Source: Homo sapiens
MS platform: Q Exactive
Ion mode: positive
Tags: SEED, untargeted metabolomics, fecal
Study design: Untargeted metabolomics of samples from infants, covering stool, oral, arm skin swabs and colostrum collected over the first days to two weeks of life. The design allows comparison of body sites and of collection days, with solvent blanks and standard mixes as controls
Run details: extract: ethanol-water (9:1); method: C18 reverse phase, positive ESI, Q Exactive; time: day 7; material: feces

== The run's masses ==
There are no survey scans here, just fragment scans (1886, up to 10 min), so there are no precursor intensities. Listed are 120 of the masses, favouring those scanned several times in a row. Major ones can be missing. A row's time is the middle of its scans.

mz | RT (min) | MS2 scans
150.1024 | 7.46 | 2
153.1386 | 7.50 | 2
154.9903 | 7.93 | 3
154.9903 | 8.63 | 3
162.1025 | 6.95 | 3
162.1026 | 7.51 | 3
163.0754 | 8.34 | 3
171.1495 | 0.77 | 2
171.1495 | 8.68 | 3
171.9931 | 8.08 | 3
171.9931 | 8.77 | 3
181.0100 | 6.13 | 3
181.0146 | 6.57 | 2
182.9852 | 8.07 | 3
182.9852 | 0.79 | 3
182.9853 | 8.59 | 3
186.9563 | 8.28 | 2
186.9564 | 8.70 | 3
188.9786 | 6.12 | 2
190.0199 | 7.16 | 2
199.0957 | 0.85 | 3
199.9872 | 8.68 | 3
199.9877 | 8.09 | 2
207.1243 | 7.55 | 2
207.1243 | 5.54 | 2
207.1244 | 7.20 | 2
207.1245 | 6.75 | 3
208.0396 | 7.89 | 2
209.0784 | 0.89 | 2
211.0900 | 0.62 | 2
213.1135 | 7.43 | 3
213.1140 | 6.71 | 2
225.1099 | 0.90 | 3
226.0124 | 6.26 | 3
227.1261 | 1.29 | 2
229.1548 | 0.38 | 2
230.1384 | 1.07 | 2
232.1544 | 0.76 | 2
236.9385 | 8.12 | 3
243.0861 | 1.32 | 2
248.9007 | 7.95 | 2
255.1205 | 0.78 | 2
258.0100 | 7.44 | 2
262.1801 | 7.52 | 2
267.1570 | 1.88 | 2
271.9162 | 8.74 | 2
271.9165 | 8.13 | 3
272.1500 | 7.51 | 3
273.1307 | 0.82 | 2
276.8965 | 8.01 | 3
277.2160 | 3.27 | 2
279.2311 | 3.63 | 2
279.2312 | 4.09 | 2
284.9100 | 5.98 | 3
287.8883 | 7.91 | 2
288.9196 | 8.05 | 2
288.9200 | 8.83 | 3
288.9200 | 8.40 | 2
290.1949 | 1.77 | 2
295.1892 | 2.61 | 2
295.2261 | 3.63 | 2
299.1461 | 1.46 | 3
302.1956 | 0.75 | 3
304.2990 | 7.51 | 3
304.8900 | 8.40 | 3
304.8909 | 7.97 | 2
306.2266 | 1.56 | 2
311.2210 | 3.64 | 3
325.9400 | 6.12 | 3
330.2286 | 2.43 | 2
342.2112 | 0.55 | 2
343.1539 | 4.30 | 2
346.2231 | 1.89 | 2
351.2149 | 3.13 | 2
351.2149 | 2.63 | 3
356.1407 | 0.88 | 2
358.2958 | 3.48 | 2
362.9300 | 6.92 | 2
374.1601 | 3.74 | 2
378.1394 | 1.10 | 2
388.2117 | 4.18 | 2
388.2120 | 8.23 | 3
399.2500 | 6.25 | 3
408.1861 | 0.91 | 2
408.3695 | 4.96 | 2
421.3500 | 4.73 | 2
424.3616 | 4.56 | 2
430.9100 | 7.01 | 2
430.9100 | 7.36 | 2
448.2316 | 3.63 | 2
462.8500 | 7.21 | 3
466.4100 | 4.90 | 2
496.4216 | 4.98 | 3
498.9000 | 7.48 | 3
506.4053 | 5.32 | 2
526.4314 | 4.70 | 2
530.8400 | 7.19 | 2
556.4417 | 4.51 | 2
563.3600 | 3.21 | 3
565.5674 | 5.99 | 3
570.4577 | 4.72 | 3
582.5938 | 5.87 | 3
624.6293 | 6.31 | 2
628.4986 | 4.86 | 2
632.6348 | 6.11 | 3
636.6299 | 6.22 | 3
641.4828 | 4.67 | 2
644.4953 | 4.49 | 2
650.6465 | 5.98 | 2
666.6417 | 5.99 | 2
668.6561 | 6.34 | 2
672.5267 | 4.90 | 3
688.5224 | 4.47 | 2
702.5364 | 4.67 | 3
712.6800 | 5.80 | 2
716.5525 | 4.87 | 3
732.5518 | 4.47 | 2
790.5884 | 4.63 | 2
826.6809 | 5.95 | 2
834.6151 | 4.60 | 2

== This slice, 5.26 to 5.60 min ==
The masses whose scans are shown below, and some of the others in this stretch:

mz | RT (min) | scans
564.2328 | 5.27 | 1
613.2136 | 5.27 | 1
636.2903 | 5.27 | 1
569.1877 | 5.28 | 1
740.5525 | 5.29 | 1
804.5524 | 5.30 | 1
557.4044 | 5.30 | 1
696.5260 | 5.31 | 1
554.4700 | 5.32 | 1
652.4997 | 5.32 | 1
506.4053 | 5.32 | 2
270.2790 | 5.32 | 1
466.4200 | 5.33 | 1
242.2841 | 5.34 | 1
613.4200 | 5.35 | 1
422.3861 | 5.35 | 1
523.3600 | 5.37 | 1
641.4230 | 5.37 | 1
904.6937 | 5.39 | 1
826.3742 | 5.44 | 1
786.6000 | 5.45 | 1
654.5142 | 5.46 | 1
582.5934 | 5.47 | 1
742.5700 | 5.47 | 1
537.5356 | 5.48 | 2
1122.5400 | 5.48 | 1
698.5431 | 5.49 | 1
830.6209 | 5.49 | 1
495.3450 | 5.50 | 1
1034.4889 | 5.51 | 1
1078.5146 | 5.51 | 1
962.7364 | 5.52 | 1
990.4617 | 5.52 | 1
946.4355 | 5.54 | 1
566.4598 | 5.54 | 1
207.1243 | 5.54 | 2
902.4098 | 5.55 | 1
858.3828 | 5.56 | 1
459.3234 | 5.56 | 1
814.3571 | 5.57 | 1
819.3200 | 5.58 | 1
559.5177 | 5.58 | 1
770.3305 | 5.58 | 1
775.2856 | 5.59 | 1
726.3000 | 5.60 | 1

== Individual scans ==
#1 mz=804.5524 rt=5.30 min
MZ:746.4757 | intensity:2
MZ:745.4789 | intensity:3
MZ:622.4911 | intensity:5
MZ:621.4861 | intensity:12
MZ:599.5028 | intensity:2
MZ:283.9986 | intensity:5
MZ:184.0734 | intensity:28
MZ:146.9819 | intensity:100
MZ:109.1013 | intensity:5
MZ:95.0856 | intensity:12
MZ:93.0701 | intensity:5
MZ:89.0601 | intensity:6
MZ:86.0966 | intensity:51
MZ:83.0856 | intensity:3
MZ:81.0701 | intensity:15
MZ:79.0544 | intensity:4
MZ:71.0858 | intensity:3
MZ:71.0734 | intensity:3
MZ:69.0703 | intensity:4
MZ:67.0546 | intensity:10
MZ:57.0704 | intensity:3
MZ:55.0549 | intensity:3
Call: C44H80NNaO8P+; most likely C44H80NO8P as [M+Na]+. No structure assigned. Estimated probability 0.74. Likely class: Glycerophospholipids.
Peak assignments: 67.0546: C5H7+; 69.0703: C5H9+; 81.0701: C6H9+; 86.0966: C5H12N+; 93.0701: C7H9+; 95.0856: C7H11+; 109.1013: C8H13+; 146.9819: C2H5NaO4P+

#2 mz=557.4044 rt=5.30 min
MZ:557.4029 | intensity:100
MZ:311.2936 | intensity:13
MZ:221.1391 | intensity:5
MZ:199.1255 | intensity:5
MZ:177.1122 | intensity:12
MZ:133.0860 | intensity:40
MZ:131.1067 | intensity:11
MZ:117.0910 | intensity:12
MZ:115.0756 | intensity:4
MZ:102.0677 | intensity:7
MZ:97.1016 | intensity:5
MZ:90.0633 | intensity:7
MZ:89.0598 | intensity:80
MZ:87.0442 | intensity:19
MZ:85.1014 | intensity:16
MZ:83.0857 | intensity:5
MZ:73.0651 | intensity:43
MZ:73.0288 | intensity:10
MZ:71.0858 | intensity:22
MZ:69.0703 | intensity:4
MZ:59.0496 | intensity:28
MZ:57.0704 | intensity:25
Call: Ranked ion formulas (unconfirmed): C31H57O8+, score 0.55. Top candidate: [M+H]+ of C31H56O8. Assuming C31H57O8+: fragment formulas: 311.2936 C20H39O2+, 131.1067 C7H15O2+, 117.0910 C6H13O2+, 115.0756 C6H11O2+, 97.1016 C7H13+, 87.0442 C4H7O2+, 85.1014 C6H13+, 83.0857 C6H11+, 73.0651 C4H9O+, 73.0288 C3H5O2+, 71.0858 C5H11+, 69.0703 C5H9+, 59.0496 C3H7O+, 57.0704 C4H9+.

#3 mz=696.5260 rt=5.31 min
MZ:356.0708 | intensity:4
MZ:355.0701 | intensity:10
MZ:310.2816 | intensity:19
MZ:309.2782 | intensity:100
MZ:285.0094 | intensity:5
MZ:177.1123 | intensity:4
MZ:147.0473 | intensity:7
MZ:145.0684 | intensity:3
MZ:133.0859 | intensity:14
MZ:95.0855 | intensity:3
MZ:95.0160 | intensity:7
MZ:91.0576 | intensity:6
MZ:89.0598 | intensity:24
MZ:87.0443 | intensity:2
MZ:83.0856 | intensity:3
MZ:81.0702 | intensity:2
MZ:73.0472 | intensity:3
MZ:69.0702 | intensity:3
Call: Tentatively CCCCCCCCC=CCCCCCCCC(=O)OCCOCCOCCOCCOCCOCCOCCOCCOCCO or a related isomer (C36H70O11, [M+NH4]+). Estimated probability 0.63. Likely class: Fatty Acyls.
Peak assignments: 89.0598: C4H9O2+; 133.0859: C6H13O3+; 309.2782: C20H37O2+

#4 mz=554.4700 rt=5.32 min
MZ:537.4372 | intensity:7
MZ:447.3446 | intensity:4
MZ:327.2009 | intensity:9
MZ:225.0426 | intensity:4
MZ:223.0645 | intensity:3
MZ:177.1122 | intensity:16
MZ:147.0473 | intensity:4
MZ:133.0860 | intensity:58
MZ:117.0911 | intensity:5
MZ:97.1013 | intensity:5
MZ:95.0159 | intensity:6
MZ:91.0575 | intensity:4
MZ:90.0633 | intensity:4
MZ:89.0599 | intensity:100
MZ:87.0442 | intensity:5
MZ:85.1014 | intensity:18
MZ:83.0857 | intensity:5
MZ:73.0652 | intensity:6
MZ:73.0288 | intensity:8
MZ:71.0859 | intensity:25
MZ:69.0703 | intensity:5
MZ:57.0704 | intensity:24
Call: Low-mass fragments fit 97.1013 C7H13+, 89.0599 C4H9O2+, 87.0442 C4H7O2+, 85.1014 C6H13+, 83.0857 C6H11+, 73.0288 C3H5O2+, 71.0859 C5H11+, 57.0704 C4H9+.

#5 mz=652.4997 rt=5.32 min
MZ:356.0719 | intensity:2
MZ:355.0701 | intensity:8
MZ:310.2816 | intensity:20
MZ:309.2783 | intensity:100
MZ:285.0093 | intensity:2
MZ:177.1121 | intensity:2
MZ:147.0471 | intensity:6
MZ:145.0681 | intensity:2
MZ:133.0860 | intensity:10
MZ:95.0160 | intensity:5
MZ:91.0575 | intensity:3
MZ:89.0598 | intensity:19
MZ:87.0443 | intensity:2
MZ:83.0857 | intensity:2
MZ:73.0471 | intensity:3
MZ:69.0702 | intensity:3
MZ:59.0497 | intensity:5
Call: Tentatively CCCCCCCCC=CCCCCCCCC(=O)OCCOCCOCCOCCOCCOCCOCCOCCO or a related isomer (C34H66O10, [M+NH4]+). Estimated probability 0.57. Likely class: Fatty Acyls.
Peak assignments: 59.0497: C3H7O+; 309.2783: C20H37O2+

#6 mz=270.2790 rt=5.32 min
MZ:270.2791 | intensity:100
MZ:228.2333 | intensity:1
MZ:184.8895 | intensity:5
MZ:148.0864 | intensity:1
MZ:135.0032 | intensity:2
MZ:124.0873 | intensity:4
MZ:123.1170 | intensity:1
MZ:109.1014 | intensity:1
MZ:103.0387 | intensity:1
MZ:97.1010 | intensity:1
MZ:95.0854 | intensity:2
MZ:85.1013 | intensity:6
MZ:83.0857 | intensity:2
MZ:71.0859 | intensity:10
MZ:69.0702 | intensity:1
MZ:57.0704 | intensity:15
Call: Tentative composition C17H36NO+. Estimated probability 0.88.
Peak assignments: 57.0704: C4H9+; 69.0702: C5H9+; 71.0859: C5H11+; 83.0857: C6H11+; 85.1013: C6H13+; 95.0854: C7H11+; 97.1010: C7H13+; 109.1014: C8H13+; 123.1170: C9H15+; 228.2333: C14H30NO+ (C3H6 lost); 270.2791: C17H36NO+ precursor

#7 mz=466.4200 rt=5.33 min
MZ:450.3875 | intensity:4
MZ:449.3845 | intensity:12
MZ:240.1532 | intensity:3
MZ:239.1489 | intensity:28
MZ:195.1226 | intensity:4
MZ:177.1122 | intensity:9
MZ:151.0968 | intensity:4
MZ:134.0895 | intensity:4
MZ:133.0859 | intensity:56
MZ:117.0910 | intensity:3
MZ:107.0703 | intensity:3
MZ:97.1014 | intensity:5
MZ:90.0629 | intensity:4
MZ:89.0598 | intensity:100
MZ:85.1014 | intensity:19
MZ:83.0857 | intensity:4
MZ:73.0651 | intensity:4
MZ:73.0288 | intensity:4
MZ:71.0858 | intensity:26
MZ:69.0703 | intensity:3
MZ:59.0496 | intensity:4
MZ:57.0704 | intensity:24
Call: Low-mass fragments fit 89.0598 C4H9O2+, 85.1014 C6H13+, 71.0858 C5H11+, 57.0704 C4H9+.

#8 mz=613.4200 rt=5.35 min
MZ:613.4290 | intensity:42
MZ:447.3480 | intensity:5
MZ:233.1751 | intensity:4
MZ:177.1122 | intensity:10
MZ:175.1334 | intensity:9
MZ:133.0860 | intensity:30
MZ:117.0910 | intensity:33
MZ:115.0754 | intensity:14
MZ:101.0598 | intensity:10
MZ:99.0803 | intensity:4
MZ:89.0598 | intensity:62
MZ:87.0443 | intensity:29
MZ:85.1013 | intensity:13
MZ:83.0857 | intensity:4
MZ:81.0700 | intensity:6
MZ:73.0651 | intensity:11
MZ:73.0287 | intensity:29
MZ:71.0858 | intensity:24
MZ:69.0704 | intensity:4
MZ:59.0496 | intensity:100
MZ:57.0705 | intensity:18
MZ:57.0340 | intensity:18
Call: Ranked ion formulas (unconfirmed): C34H62O7P+, score 0.19. Low-mass fragments fit 89.0598 C4H9O2+, 87.0443 C4H7O2+, 85.1013 C6H13+, 81.0700 C6H9+, 73.0287 C3H5O2+, 71.0858 C5H11+, 59.0496 C3H7O+, 57.0705 C4H9+, 57.0340 C3H5O+.

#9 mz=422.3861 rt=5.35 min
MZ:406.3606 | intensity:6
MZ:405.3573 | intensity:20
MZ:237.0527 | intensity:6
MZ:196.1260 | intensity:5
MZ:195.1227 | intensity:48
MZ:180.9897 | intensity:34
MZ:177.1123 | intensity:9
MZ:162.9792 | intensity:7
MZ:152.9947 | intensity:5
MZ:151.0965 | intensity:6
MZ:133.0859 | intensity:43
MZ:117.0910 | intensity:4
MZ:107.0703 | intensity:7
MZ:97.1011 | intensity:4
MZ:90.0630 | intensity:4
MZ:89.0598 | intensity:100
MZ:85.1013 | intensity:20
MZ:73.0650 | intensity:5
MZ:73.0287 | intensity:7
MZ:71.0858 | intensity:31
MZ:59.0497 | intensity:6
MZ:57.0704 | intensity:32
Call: Tentatively 2-[2-[2-(2-pentadecoxyethoxy)ethoxy]ethoxy]ethanol, CCCCCCCCCCCCCCCOCCOCCOCCOCCO or a related isomer (C23H48O5, [M+NH4]+). Estimated probability 0.50. Likely class: Organooxygen compounds.
Peak assignments: 57.0704: C4H9+; 59.0497: C3H7O+; 71.0858: C5H11+; 73.0287: C3H5O2+; 73.0650: C4H9O+; 85.1013: C6H13+; 97.1011: C7H13+; 107.0703: C4H11O3+; 117.0910: C6H13O2+; 151.0965: C6H15O4+; 195.1227: C8H19O5+; 405.3573: C23H49O5+ (NH3 lost)

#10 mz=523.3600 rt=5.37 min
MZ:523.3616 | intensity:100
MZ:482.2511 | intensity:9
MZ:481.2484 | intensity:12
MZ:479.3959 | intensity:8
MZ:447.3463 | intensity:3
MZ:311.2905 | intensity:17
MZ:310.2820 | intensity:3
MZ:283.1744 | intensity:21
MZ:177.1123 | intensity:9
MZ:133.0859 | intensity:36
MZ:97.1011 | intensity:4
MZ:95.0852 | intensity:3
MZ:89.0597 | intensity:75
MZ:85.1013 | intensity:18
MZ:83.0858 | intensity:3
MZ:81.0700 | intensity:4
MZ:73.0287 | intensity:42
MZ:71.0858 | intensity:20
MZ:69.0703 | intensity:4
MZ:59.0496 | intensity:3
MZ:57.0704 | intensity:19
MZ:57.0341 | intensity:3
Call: Tentative composition C28H52NaO7+.
Peak assignments: 57.0704: C4H9+; 69.0703: C5H9+; 71.0858: C5H11+; 73.0287: C3H5O2+; 81.0700: C6H9+; 83.0858: C6H11+; 85.1013: C6H13+; 95.0852: C7H11+; 97.1011: C7H13+; 283.1744: C12H27O7+; 523.3616: C28H52NaO7+ precursor

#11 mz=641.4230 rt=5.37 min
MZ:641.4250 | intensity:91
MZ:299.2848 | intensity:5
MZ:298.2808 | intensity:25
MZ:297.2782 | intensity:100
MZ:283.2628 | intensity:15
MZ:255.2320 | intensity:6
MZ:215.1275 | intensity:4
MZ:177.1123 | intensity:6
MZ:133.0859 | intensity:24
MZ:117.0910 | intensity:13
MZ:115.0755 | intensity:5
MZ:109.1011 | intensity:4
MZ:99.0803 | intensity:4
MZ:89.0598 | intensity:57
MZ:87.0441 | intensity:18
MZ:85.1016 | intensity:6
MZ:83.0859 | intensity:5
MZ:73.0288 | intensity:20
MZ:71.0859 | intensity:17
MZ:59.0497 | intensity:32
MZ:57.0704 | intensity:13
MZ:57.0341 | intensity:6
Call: Ranked ion formulas (unconfirmed): C35H61O10+, score 0.14. Low-mass fragments fit 89.0598 C4H9O2+, 87.0441 C4H7O2+, 85.1016 C6H13+, 73.0288 C3H5O2+, 71.0859 C5H11+, 59.0497 C3H7O+, 57.0704 C4H9+, 57.0341 C3H5O+.

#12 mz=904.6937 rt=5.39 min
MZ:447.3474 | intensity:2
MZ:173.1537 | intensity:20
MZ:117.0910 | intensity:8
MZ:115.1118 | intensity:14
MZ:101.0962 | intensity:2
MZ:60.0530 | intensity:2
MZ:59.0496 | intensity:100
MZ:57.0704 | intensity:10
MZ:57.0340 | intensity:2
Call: Tentative composition C46H98NO15+. Estimated probability 0.59.
Peak assignments: 57.0704: C4H9+; 59.0496: C3H7O+; 115.1118: C7H15O+; 117.0910: C6H13O2+; 173.1537: C10H21O2+

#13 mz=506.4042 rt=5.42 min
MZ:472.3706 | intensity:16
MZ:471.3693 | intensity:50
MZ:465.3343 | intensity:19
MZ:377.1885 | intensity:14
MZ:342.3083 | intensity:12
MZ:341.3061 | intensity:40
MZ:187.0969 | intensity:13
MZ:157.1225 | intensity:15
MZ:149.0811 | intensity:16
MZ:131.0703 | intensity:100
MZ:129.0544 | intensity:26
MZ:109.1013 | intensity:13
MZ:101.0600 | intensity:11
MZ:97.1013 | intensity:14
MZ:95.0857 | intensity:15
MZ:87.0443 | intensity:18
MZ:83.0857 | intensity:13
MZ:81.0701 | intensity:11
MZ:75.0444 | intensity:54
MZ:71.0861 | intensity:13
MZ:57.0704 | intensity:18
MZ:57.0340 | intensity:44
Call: C27H56NO7+; most likely C27H52O7 as [M+NH4]+. No structure assigned. Estimated probability 0.95. Likely class: Glycerolipids.
Peak assignments: 57.0340: C3H5O+; 57.0704: C4H9+; 71.0861: C5H11+; 75.0444: C3H7O2+; 81.0701: C6H9+; 83.0857: C6H11+; 87.0443: C4H7O2+; 95.0857: C7H11+; 97.1013: C7H13+; 101.0600: C5H9O2+; 109.1013: C8H13+; 129.0544: C6H9O3+; 131.0703: C6H11O3+; 149.0811: C6H13O4+; 157.1225: C9H17O2+; 187.0969: C9H15O4+; 341.3061: C21H41O3+; 471.3693: C27H51O6+ (H2O + NH3 lost)

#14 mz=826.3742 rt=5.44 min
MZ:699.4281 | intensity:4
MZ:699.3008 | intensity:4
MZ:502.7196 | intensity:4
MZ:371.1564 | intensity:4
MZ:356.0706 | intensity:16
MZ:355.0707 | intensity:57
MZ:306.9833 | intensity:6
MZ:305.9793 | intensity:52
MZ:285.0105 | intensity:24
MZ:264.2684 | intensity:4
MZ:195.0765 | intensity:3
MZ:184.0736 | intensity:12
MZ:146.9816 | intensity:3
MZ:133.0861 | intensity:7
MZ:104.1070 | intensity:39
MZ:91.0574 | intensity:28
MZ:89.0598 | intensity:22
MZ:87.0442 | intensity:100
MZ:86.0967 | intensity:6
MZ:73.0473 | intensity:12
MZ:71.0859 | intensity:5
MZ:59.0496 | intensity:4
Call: Low-mass fragments fit 104.1070 C5H14NO+, 89.0598 C4H9O2+, 87.0442 C4H7O2+, 86.0967 C5H12N+.

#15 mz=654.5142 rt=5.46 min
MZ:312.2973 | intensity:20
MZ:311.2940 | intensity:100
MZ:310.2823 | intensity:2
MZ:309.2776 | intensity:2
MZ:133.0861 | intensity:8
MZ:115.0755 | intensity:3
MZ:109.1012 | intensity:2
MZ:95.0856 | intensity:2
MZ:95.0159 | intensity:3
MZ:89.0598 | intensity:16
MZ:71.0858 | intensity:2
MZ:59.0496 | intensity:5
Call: [M+NH4]+ of C34H68O10; probably CCCCCCCCCCCCCCCCCC(=O)OCCOCCOCCOCCOCCOCCOCCOCCO or a near isomer. Estimated probability 0.73. Likely class: Fatty Acyls.
Peak assignments: 59.0496: C3H7O+; 311.2940: C20H39O2+

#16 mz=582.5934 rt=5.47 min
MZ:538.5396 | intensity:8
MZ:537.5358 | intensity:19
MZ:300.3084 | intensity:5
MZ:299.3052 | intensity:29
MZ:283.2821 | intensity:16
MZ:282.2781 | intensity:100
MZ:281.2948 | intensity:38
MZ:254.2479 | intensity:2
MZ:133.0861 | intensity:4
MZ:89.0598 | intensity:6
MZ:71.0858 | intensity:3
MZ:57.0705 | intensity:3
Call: Tentative composition C36H76N3O2+. Estimated probability 0.58.
Possible structures for C36H72N2O2 [M+NH4]+ (probability): N-[2-(hexadecanoylamino)ethyl]octadecanamide, CCCCCCCCCCCCCCCCCC(=O)NCCNC(=O)CCCCCCCCCCCCCCC 0.16; none of these 0.84
Peak assignments: 281.2948: C18H37N2+; 282.2781: C18H36NO+; 299.3052: C18H39N2O+; 537.5358: C34H69N2O2+ (C2H7N lost)

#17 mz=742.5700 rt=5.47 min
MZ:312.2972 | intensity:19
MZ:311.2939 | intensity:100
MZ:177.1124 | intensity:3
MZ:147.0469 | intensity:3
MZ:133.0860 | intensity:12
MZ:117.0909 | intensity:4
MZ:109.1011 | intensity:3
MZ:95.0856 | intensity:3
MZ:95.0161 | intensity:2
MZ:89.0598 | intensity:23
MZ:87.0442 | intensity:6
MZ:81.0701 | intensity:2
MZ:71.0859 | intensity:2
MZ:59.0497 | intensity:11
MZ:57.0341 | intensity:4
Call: Tentatively CCCCCCCCCCCCCCCCCC(=O)OCCOCCOCCOCCOCCOCCOCCOCCOCCOCCO or a related isomer (C38H76O12, [M+NH4]+). Estimated probability 0.67. Likely class: Fatty Acyls.
Peak assignments: 59.0497: C3H7O+; 87.0442: C4H7O2+; 89.0598: C4H9O2+; 133.0860: C6H13O3+; 311.2939: C20H39O2+

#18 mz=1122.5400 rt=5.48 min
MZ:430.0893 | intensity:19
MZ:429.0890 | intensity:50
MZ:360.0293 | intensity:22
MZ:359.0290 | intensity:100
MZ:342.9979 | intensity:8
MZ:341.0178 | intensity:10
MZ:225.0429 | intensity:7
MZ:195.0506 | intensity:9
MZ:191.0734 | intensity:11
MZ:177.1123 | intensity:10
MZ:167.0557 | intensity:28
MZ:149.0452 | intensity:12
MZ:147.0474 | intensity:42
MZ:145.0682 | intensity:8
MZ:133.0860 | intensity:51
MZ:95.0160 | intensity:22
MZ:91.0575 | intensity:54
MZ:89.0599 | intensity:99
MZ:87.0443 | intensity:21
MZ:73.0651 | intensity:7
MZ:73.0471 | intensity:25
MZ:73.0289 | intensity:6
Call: Reads as siloxane background ion. Estimated probability 0.95.

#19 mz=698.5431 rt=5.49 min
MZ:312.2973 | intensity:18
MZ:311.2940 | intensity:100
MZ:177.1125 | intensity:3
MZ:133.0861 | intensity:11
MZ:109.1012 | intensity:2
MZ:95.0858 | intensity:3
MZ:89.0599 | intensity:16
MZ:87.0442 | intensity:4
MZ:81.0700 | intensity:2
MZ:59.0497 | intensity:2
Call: [M+NH4]+ of C36H72O11; probably CCCCCCCCCCCCCCCCCC(=O)OCCOCCOCCOCCOCCOCCOCCOCCOCCO or a near isomer. Estimated probability 0.74. Likely class: Fatty Acyls.
Peak assignments: 89.0599: C4H9O2+; 133.0861: C6H13O3+; 311.2940: C20H39O2+

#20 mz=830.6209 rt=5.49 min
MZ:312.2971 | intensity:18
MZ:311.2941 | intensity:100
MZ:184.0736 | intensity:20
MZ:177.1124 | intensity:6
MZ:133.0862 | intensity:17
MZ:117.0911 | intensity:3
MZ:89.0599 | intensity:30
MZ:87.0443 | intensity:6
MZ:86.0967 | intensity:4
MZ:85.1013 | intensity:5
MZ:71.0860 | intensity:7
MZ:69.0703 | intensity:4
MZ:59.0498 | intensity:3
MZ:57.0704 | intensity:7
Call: Tentatively CCCCCCCCCCCCCCCCCC(=O)OCCOCCOCCOCCOCCOCCOCCOCCOCCOCCOCCOCCO or a related isomer (C42H84O14, [M+NH4]+). Estimated probability 0.65.
Peak assignments: 57.0704: C4H9+; 71.0860: C5H11+; 85.1013: C6H13+; 87.0443: C4H7O2+; 89.0599: C4H9O2+; 133.0862: C6H13O3+; 177.1124: C8H17O4+; 311.2941: C20H39O2+

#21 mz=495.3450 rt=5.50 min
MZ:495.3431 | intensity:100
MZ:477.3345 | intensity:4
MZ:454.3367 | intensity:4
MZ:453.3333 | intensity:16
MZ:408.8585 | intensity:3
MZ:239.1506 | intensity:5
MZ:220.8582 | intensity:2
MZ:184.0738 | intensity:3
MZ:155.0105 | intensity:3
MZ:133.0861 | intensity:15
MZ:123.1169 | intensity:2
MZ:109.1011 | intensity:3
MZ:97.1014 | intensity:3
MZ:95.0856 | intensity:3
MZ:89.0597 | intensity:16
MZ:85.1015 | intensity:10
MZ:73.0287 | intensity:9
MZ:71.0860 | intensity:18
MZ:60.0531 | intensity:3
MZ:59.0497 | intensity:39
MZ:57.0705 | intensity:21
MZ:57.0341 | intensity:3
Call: C30H48NaO4+; most likely C30H48O4 as [M+Na]+. No structure assigned. Estimated probability 0.74.
Possible structures for C30H48O4 [M+Na]+ (probability): CC(=O)Oc1cccc(CC=C(C)CCCC(C)CCCC(C)CCCC(C)C)c1OC(C)=O 0.08; CC(=O)Oc1ccc(CC=C(C)CCCC(C)CCCC(C)CCCC(C)C)cc1OC(C)=O 0.06; CC(=O)Oc1ccc(OC(C)=O)c(CC=C(C)CCCC(C)CCCC(C)CCCC(C)C)c1 0.05; none of these 0.81
Peak assignments: 57.0341: C3H5O+; 57.0705: C4H9+; 59.0497: C3H7O+; 71.0860: C5H11+; 73.0287: C3H5O2+; 85.1015: C6H13+; 95.0856: C7H11+; 97.1014: C7H13+; 109.1011: C8H13+; 123.1169: C9H15+; 453.3333: C28H46NaO3+ (C2H2O lost); 477.3345: C30H46NaO3+ (H2O lost); 495.3431: C30H48NaO4+ precursor

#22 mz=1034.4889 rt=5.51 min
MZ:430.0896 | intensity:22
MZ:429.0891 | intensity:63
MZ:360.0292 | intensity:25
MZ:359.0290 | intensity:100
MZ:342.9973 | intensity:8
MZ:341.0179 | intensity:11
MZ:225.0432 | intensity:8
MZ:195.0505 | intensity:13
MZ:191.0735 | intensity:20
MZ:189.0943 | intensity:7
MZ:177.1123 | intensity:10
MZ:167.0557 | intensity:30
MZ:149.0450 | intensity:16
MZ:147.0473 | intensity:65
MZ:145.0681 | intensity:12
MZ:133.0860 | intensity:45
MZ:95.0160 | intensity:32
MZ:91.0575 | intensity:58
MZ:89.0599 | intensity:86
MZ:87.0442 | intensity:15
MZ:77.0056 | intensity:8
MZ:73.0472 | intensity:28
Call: Reads as siloxane background ion. Estimated probability 0.95.

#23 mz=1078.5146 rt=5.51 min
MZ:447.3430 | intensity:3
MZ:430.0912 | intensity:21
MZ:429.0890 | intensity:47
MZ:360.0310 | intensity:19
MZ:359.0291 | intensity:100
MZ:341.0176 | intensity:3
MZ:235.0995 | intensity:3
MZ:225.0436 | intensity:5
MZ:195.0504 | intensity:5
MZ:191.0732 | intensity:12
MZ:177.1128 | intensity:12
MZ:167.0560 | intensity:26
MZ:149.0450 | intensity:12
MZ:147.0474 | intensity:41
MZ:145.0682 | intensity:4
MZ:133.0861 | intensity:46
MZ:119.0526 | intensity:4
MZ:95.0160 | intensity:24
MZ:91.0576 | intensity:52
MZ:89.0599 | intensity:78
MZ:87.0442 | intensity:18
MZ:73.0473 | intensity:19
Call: Reads as siloxane background ion. Estimated probability 0.95.

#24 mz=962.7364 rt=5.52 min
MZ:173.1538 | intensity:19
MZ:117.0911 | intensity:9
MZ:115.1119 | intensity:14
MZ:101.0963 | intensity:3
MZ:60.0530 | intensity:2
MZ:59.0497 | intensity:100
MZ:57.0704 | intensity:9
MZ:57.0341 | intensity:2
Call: Tentative composition C60H100NO8+. This ion alone may not settle the call. Estimated probability 0.63.
Peak assignments: 57.0704: C4H9+; 59.0497: C3H7O+; 115.1119: C7H15O+; 117.0911: C6H13O2+; 173.1538: C10H21O2+

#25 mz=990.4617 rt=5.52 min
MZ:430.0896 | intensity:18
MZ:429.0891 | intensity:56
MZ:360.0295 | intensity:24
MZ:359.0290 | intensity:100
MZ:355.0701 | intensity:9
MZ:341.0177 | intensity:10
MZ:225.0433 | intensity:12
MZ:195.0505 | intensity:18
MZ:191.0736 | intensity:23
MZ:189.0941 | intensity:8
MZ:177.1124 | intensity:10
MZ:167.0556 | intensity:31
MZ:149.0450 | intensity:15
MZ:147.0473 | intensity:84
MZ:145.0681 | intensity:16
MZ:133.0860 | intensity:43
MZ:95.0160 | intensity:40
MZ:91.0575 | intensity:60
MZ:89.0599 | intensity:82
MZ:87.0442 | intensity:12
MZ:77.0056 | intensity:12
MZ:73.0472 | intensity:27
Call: Low-mass fragments fit 89.0599 C4H9O2+, 87.0442 C4H7O2+.

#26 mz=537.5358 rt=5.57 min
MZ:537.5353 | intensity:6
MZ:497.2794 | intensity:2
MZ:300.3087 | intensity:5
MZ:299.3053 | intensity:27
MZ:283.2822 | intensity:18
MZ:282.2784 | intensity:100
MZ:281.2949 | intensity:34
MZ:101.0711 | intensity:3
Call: Tentatively N-[2-(hexadecanoylamino)ethyl]hexadecanamide, CCCCCCCCCCCCCCCC(=O)NCCNC(=O)CCCCCCCCCCCCCCC or a related isomer (C34H68N2O2, [M+H]+). Estimated probability 0.68. Likely class: Fatty Acyls.
Peak assignments: 281.2949: C18H37N2+; 282.2784: C18H36NO+; 299.3053: C18H39N2O+; 537.5353: C34H69N2O2+ precursor

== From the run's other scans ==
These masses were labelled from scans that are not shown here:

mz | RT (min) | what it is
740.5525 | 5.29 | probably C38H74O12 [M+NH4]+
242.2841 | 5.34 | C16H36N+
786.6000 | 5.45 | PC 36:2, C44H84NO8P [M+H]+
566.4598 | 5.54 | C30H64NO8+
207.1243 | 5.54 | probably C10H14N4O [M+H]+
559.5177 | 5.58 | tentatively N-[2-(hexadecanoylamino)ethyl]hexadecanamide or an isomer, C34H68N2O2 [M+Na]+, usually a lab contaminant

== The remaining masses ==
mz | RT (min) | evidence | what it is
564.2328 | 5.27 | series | likely an ethoxylated polymer, one of a series 44.026 Da apart in neutral mass
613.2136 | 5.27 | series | likely an ethoxylated polymer, one of a series 44.026 Da apart in neutral mass
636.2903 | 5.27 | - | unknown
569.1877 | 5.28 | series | likely an ethoxylated polymer, one of a series 44.026 Da apart in neutral mass
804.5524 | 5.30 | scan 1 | probably C44H80NO8P [M+Na]+
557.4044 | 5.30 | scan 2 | unknown
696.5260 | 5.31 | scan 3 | tentatively CCCCCCCCC=CCCCCCCCC(=O)OCCOCCOCCOCCOCCOCCOCCOCCOCCO or an isomer, C36H70O11 [M+NH4]+, usually a lab contaminant
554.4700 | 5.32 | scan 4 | unknown
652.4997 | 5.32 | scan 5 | tentatively CCCCCCCCC=CCCCCCCCC(=O)OCCOCCOCCOCCOCCOCCOCCOCCO or an isomer, C34H66O10 [M+NH4]+, usually a lab contaminant
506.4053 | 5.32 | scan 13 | probably C27H52O7 [M+NH4]+
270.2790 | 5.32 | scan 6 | tentatively C17H36NO+
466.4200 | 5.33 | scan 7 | unknown
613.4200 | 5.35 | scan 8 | unknown
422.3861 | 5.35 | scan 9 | tentatively 2-[2-[2-(2-pentadecoxyethoxy)ethoxy]ethoxy]ethanol or an isomer, C23H48O5 [M+NH4]+, usually a lab contaminant
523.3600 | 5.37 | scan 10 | tentatively C28H52NaO7+
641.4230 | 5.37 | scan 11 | unknown
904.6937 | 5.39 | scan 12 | tentatively C46H98NO15+
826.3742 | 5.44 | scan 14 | unknown
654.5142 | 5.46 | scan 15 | likely CCCCCCCCCCCCCCCCCC(=O)OCCOCCOCCOCCOCCOCCOCCOCCO or an isomer, C34H68O10 [M+NH4]+, usually a lab contaminant
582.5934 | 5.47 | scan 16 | tentatively C36H76N3O2+
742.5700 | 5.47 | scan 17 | tentatively CCCCCCCCCCCCCCCCCC(=O)OCCOCCOCCOCCOCCOCCOCCOCCOCCOCCO or an isomer, C38H76O12 [M+NH4]+, usually a lab contaminant
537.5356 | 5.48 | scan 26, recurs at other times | tentatively N-[2-(hexadecanoylamino)ethyl]hexadecanamide or an isomer, C34H68N2O2 [M+H]+, usually a lab contaminant (perhaps background, or a peak's tail)
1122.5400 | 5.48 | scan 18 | probably a siloxane background ion, in a PEG-type series, so probably a contaminant
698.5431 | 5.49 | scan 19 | likely CCCCCCCCCCCCCCCCCC(=O)OCCOCCOCCOCCOCCOCCOCCOCCOCCO or an isomer, C36H72O11 [M+NH4]+, usually a lab contaminant
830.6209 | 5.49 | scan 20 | tentatively CCCCCCCCCCCCCCCCCC(=O)OCCOCCOCCOCCOCCOCCOCCOCCOCCOCCOCCOCCO or an isomer, C42H84O14 [M+NH4]+, usually a lab contaminant
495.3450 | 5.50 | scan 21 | probably C30H48O4 [M+Na]+
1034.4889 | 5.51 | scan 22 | probably a siloxane background ion, in a PEG-type series, so probably a contaminant
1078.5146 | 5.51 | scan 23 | probably a siloxane background ion, in a PEG-type series, so probably a contaminant
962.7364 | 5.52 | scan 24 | tentatively C60H100NO8+
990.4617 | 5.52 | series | likely an ethoxylated polymer, one of a series 44.026 Da apart in neutral mass
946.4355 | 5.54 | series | likely an ethoxylated polymer, one of a series 44.026 Da apart in neutral mass
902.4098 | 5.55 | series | likely an ethoxylated polymer, one of a series 44.026 Da apart in neutral mass
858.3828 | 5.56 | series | likely an ethoxylated polymer, one of a series 44.026 Da apart in neutral mass
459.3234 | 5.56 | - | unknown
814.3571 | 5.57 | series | likely an ethoxylated polymer, one of a series 44.026 Da apart in neutral mass
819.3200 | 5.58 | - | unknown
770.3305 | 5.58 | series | likely an ethoxylated polymer, one of a series 44.026 Da apart in neutral mass
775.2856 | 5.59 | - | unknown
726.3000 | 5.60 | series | likely an ethoxylated polymer, one of a series 44.026 Da apart in neutral mass